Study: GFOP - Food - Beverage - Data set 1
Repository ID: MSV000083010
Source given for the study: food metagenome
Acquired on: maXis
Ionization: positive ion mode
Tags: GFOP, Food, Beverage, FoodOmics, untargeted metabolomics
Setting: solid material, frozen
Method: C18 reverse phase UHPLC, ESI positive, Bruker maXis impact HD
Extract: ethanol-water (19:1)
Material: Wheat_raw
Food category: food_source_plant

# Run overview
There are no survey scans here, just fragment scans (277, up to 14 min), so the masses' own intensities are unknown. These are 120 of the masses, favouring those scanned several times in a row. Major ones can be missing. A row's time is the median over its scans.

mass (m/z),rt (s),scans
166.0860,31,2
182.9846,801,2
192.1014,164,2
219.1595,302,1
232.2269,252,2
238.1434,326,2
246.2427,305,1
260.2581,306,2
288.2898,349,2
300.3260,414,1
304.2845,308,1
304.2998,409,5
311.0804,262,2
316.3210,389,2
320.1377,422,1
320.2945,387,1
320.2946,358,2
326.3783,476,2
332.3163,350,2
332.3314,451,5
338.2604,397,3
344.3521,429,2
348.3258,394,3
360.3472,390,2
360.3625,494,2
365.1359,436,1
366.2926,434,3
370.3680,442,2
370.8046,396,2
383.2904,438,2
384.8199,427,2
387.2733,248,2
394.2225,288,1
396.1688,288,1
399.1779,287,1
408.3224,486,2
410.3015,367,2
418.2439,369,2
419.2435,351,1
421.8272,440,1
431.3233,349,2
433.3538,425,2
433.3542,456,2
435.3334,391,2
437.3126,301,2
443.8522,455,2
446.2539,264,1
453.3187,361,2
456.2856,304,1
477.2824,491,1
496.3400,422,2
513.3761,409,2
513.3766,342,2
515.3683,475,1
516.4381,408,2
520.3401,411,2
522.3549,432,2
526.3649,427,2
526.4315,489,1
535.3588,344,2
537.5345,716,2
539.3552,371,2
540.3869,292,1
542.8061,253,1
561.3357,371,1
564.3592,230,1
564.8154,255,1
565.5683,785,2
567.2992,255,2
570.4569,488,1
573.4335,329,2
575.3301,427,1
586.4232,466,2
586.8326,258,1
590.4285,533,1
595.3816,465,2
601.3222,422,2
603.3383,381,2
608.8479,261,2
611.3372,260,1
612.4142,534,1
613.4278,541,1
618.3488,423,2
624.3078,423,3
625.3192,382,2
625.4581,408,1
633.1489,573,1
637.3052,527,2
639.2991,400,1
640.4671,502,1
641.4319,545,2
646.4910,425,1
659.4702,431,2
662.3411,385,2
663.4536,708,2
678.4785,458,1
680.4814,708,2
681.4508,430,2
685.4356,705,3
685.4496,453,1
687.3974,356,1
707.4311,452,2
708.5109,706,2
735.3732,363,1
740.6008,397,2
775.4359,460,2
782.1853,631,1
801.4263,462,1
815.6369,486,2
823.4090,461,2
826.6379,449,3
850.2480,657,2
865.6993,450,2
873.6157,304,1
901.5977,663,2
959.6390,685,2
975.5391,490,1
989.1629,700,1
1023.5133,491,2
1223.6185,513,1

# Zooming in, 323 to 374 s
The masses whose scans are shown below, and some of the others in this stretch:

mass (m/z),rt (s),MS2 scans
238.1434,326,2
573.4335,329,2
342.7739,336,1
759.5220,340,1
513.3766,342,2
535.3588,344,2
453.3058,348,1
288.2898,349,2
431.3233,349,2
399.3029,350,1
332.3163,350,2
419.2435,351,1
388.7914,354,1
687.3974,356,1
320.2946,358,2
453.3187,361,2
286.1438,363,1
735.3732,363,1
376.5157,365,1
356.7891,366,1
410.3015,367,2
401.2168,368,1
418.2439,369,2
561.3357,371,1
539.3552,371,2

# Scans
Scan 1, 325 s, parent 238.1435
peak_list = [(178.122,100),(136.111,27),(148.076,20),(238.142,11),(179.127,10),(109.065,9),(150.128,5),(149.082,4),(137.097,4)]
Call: Ion C13H20NO3+, likely [M+H]+ of C13H19NO3; structure open. Estimated probability 0.88.
Peaks:
238.142 = C13H20NO3+ (precursor)
178.122 = C11H16NO+ loss of C2H4O2
150.128 = C10H16N+ loss of C3H4O3
148.076 = C9H10NO+ loss of C4H10O2
136.111 = C9H14N+
109.065 = C7H9O+

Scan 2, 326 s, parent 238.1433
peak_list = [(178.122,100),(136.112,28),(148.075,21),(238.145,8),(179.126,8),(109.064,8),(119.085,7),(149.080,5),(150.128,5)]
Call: Ion C13H20NO3+, likely [M+H]+ of C13H19NO3; structure open. Estimated probability 0.86.
Peaks:
238.145 = C13H20NO3+ (precursor)
178.122 = C11H16NO+ loss of C2H4O2
150.128 = C10H16N+ loss of C3H4O3
148.075 = C9H10NO+ loss of C4H10O2
136.112 = C9H14N+
119.085 = C9H11+
109.064 = C7H9O+

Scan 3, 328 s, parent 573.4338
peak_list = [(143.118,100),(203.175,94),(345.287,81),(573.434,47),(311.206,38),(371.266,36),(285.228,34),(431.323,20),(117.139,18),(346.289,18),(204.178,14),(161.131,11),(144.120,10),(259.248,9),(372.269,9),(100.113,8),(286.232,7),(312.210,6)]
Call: By mass alone: 117.139 C6H17N2+, 100.113 C6H14N+. No confident formula. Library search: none.

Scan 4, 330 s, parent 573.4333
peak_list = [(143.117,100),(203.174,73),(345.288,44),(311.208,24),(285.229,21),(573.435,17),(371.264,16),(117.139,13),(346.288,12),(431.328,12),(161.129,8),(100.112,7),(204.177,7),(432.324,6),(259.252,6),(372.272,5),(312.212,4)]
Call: By mass alone: 117.139 C6H17N2+, 100.112 C6H14N+. No confident formula. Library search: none.

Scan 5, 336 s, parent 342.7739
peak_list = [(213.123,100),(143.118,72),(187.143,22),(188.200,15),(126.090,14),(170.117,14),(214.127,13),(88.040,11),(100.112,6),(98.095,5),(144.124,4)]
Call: By mass alone: 100.112 C6H14N+, 98.095 C6H12N+, 88.040 C3H6NO2+. No confident formula. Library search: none.

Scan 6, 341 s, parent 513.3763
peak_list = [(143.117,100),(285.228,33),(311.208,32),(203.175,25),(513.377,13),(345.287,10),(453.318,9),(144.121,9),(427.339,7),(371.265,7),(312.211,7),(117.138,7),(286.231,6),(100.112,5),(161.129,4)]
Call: Best ion formula, uncertain: C25H49N6O5+. This ion alone may not settle the call. Estimated probability 0.72.
Peaks:
513.377 = C25H49N6O5+ (precursor)
453.318 = C22H41N6O4+ loss of C3H8O
427.339 = C21H43N6O3+ loss of C4H6O2
371.265 = C18H35N4O4+
311.208 = C15H27N4O3+
285.228 = C14H29N4O2+
203.175 = C10H23N2O2+
161.129 = C7H17N2O2+
143.117 = C7H15N2O+
117.138 = C6H17N2+
100.112 = C6H14N+

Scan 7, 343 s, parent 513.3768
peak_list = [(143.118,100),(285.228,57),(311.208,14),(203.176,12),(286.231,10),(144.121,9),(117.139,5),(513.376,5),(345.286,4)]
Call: Best ion formula, uncertain: C25H49N6O5+. This ion alone may not settle the call. Estimated probability 0.73.
Peaks:
513.376 = C25H49N6O5+ (precursor)
345.286 = C17H37N4O3+
311.208 = C15H27N4O3+
285.228 = C14H29N4O2+
203.176 = C10H23N2O2+
143.118 = C7H15N2O+
117.139 = C6H17N2+

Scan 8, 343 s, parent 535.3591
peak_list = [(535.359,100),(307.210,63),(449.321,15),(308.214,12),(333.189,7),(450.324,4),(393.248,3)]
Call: Ion C25H48N6NaO5+, likely [M+Na]+ of C25H48N6O5; structure open. Estimated probability 0.74.
Ranked candidates for C25H48N6O5 [M+Na]+:
0.14 CC(C)OC(=O)NCCCCCCNC(=O)NCCCCCCNC(=O)NCCCCCCN=C=O (in silico)
0.86 not listed

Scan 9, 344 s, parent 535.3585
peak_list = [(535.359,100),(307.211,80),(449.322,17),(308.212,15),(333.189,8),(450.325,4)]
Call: Ion C25H48N6NaO5+, likely [M+Na]+ of C25H48N6O5; structure open. Estimated probability 0.74.
Ranked candidates for C25H48N6O5 [M+Na]+:
0.14 CC(C)OC(=O)NCCCCCCNC(=O)NCCCCCCNC(=O)NCCCCCCN=C=O (in silico)
0.86 not listed

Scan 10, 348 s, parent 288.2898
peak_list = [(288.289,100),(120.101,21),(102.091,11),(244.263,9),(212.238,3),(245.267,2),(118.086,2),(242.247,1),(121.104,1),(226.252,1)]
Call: Tentatively dodecyl-bis(2-hydroxyethyl)-methylazanium, CCCCCCCCCCCC[N+](C)(CCO)CCO or a related isomer (C17H38NO2, [M]+). Estimated probability 0.55. Likely class: Organonitrogen compounds.
Peaks:
288.289 = C17H38NO2+ (precursor)
244.263 = C15H34NO+ loss of C2H4O
242.247 = C15H32NO+ loss of C2H6O
226.252 = C15H32N+ loss of C2H6O2
212.238 = C14H30N+ loss of C3H8O2
120.101 = C5H14NO2+
118.086 = C5H12NO2+
102.091 = C5H12NO+

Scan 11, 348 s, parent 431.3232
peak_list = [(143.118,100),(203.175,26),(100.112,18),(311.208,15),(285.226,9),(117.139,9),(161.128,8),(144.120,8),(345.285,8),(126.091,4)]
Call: Ion C21H43N4O5+, likely [M+H]+ of C21H42N4O5; structure open. Estimated probability 0.99.
Peaks:
345.285 = C17H37N4O3+ loss of C4H6O2
311.208 = C17H29NO4+•
285.226 = C14H29N4O2+
203.175 = C10H23N2O2+
161.128 = C7H17N2O2+
143.118 = C7H15N2O+
126.091 = C7H12NO+
117.139 = C6H17N2+
100.112 = C6H14N+

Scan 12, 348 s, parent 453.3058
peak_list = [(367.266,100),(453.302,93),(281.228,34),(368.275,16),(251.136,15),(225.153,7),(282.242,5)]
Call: Elutes with scan 11, and the two masses fit one molecule, C21H42N4O5, as [M+H]+ there and [M+Na]+ here. That would make the ion C21H42N4NaO5+.
Peaks:
453.302 = C21H42N4NaO5+ (precursor)
367.266 = C17H36N4NaO3+ loss of C4H6O2
282.242 = C17H32NO2+

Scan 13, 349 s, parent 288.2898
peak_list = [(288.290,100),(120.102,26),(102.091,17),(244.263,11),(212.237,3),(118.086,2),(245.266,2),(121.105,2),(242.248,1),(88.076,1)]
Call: Tentatively dodecyl-bis(2-hydroxyethyl)-methylazanium, CCCCCCCCCCCC[N+](C)(CCO)CCO or a related isomer (C17H38NO2, [M]+). Estimated probability 0.55. Likely class: Organonitrogen compounds.
Peaks:
288.290 = C17H38NO2+ (precursor)
244.263 = C15H34NO+ loss of C2H4O
242.248 = C15H32NO+ loss of C2H6O
212.237 = C14H30N+ loss of C3H8O2
120.102 = C5H14NO2+
118.086 = C5H12NO2+
102.091 = C5H12NO+
88.076 = C4H10NO+

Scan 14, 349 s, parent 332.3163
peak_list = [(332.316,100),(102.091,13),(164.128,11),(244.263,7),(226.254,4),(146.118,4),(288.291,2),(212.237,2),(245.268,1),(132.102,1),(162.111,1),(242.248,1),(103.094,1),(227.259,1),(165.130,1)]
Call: Ion C19H42NO3+, likely [M]+ of C19H42NO3; structure open. Estimated probability 0.97. Likely class: Organonitrogen compounds.
Peaks:
332.316 = C19H42NO3+ (precursor)
288.291 = C17H38NO2+ loss of C2H4O
244.263 = C15H34NO+ loss of C4H8O2
242.248 = C15H32NO+ loss of C4H10O2
226.254 = C15H32N+
212.237 = C14H30N+
164.128 = C7H18NO3+
162.111 = C7H16NO3+
146.118 = C7H16NO2+
132.102 = C6H14NO2+
102.091 = C5H12NO+
Ranked candidates for C19H42NO3 [M]+:
0.19 CCCCCCCCCCCC[N+](C)(CCO)CCOCCO (in silico)
0.04 dodecyl-bis(2-hydroxyethyl)-(3-hydroxypropyl)azanium, CCCCCCCCCCCC[N+](CCO)(CCO)CCCO
0.77 not listed

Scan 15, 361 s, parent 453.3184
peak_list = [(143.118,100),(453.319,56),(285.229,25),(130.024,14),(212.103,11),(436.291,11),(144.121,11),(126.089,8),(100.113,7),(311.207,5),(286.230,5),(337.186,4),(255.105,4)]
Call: Losses from the precursor: NH3 to 436.291. By mass alone: 143.118 C7H15N2O+, 100.113 C6H14N+. Tentative formulas, best first: C22H41N6O4+, score 0.22; C25H42N4NaO2+, score 0.13. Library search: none.

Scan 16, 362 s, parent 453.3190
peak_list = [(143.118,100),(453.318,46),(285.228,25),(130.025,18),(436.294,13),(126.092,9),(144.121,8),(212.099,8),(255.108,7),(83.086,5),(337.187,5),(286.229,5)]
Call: By mass alone: 126.092 C7H12NO+, 83.086 C6H11+. Tentative formulas, best first: C25H42N4NaO2+, score 0.14. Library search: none.

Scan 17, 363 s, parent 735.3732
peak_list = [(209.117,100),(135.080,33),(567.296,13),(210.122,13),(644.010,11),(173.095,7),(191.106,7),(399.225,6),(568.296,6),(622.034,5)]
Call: Ion C42H55O11+, likely [M+H]+ of C42H54O11; structure open. Estimated probability 0.95. Likely class: Benzene and substituted derivatives.
Peaks:
567.296 = C33H43O8+
209.117 = C12H17O3+
191.106 = C12H15O2+
173.095 = C12H13O+
135.080 = C9H11O+
Ranked candidates for C42H54O11 [M+H]+:
0.20 CC(C)(c1ccc(OCC(O)CO)cc1)c1ccc(OCC(O)COCC(O)COc2ccc(C(C)(C)c3ccc(OCC(O)CO)cc3)cc2)cc1 (in silico)
0.12 CC(C)(c1ccc(OCC(O)CO)cc1)c1ccc(OCC(O)COC(CO)COc2ccc(C(C)(C)c3ccc(OCC(O)CO)cc3)cc2)cc1
0.68 not listed

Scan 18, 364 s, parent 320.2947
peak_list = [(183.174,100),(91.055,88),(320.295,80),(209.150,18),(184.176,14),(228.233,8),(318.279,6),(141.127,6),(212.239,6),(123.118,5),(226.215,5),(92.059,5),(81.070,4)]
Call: The ion is C21H38NO+. Estimated probability 1.00. Likely class: Benzene and substituted derivatives.
Peaks:
320.295 = C21H38NO+ (precursor)
226.215 = C14H28NO+ loss of C7H10
183.174 = C12H23O+
141.127 = C9H17O+
91.055 = C7H7+
81.070 = C6H9+

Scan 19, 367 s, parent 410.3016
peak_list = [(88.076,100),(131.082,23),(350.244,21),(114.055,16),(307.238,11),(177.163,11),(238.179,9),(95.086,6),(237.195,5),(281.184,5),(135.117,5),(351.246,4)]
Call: Ion C22H40N3O4+, likely [M+H]+ of C22H39N3O4; structure open. Estimated probability 0.96. Likely class: Oxazinanes.
Peaks:
350.244 = C19H32N3O3+ loss of C3H8O
307.238 = C18H31N2O2+
281.184 = C15H25N2O3+
238.179 = C14H24NO2+
237.195 = C14H25N2O+
177.163 = C13H21+
135.117 = C10H15+
131.082 = C5H11N2O2+
114.055 = C5H8NO2+
95.086 = C7H11+
88.076 = C4H10NO+
Ranked candidates for C22H39N3O4 [M+H]+:
0.15 CC(C)OC(=O)NC1CCC(CC2CCC(NC(=O)N3CCOCC3)CC2)CC1 (in silico)
0.85 not listed

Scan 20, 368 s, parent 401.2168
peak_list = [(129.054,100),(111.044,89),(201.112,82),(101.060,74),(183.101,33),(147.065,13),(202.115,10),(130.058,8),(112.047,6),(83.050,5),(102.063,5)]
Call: The ion is C20H33O8+. Estimated probability 1.00. Likely class: Carboxylic acids and derivatives.
Peaks:
201.112 = C10H17O4+
183.101 = C10H15O3+
147.065 = C6H11O4+
129.054 = C6H9O3+
111.044 = C6H7O2+
101.060 = C5H9O2+
83.050 = C5H7O+

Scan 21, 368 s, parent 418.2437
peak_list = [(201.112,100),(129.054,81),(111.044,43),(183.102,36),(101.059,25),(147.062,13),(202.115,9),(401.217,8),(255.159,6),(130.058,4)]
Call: C20H32O8, [M+NH4]+: (AA-BD)2 cylic or an isomer (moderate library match). O=C1CCCCC(=O)OCCCCOC(=O)CCCCC(=O)OCCCCO1.
Peaks:
401.217 = C20H33O8+ loss of NH3
255.159 = C14H23O4+
201.112 = C10H17O4+
183.102 = C10H15O3+
129.054 = C6H9O3+
111.044 = C6H7O2+
101.059 = C5H9O2+

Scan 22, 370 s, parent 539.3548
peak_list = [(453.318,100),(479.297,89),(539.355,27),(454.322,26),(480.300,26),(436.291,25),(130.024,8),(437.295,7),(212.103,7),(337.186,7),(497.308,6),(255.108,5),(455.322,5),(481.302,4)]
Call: Best ion formula, uncertain: C26H47N6O6+. Estimated probability 0.50.
Peaks:
539.355 = C26H47N6O6+ (precursor)
497.308 = C23H41N6O6+ loss of C3H6
479.297 = C23H39N6O5+ loss of C3H8O
453.318 = C22H41N6O4+ loss of C4H6O2
436.291 = C22H38N5O4+
337.186 = C16H25N4O4+
255.108 = C10H15N4O4+
212.103 = C9H14N3O3+
130.024 = C3H4N3O3+

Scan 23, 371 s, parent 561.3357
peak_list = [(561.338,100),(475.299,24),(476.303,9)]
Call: Best ion formula, uncertain: C39H45O3+. Estimated probability 0.53.
Peaks:
561.338 = C39H45O3+ (precursor)
475.299 = C35H39O+ loss of C4H6O2
Ranked candidates for C39H44O3 [M+H]+:
0.33 C=C(C)C(=O)OCCc1cc(CCCCC)ccc1-c1ccc(-c2ccc(-c3ccc(CCO)cc3)c(CC)c2)cc1
0.67 not listed

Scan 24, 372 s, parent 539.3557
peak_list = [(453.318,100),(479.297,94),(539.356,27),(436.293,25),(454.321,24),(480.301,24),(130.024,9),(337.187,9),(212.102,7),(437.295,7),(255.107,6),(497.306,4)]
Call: Best ion formula, uncertain: C26H47N6O6+. Estimated probability 0.50.
Peaks:
539.356 = C26H47N6O6+ (precursor)
497.306 = C23H41N6O6+ loss of C3H6
479.297 = C23H39N6O5+ loss of C3H8O
453.318 = C22H41N6O4+ loss of C4H6O2
436.293 = C22H38N5O4+
337.187 = C16H25N4O4+
255.107 = C10H15N4O4+
212.102 = C9H14N3O3+
130.024 = C3H4N3O3+

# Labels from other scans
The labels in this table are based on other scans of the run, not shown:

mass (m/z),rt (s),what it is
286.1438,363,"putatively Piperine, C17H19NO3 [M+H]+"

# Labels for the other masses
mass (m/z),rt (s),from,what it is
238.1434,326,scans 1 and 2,probably C13H19NO3 [M+H]+
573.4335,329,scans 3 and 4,no label
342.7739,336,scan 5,no label
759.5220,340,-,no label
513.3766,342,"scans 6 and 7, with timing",probably [M+H]+ of the molecule that gives 535.3588 (C25H48N6O5)
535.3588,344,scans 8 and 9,probably C25H48N6O5 [M+Na]+
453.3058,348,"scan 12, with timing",probably [M+Na]+ of the molecule that gives 431.3233 (C21H42N4O5)
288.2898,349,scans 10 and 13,"tentatively dodecyl-bis(2-hydroxyethyl)-methylazanium or an isomer, C17H38NO2 [M]+, usually a lab contaminant"
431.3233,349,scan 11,probably C21H42N4O5 [M+H]+
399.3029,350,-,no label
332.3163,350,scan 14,probably C19H42NO3 [M]+
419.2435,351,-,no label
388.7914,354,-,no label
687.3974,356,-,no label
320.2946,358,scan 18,C21H38NO+
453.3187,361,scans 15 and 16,no label
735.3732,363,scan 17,probably C42H54O11 [M+H]+
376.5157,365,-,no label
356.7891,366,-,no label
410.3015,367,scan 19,probably C22H39N3O4 [M+H]+
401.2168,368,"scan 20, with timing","probably [M+H]+ of the molecule that gives 418.2439 (tentatively (AA-BD)2 cylic or an isomer), usually a lab contaminant"
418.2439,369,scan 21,"tentatively (AA-BD)2 cylic or an isomer, C20H32O8 [M+NH4]+, usually a lab contaminant"
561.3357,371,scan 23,tentatively C39H45O3+
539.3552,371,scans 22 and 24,tentatively C26H47N6O6+

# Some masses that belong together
- At 344 s, 2 masses probably come from one molecule, C25H48N6O5: 535.3588 [M+Na]+ and 513.3766 [M+H]+.
- At 349 s, 2 masses probably come from one molecule, C21H42N4O5: 431.3233 [M+H]+ and 453.3058 [M+Na]+.
- At 369 s, 2 masses probably come from one molecule, tentatively (AA-BD)2 cylic or an isomer (C20H32O8), usually a lab contaminant: 418.2439 [M+NH4]+ and 401.2168 [M+H]+.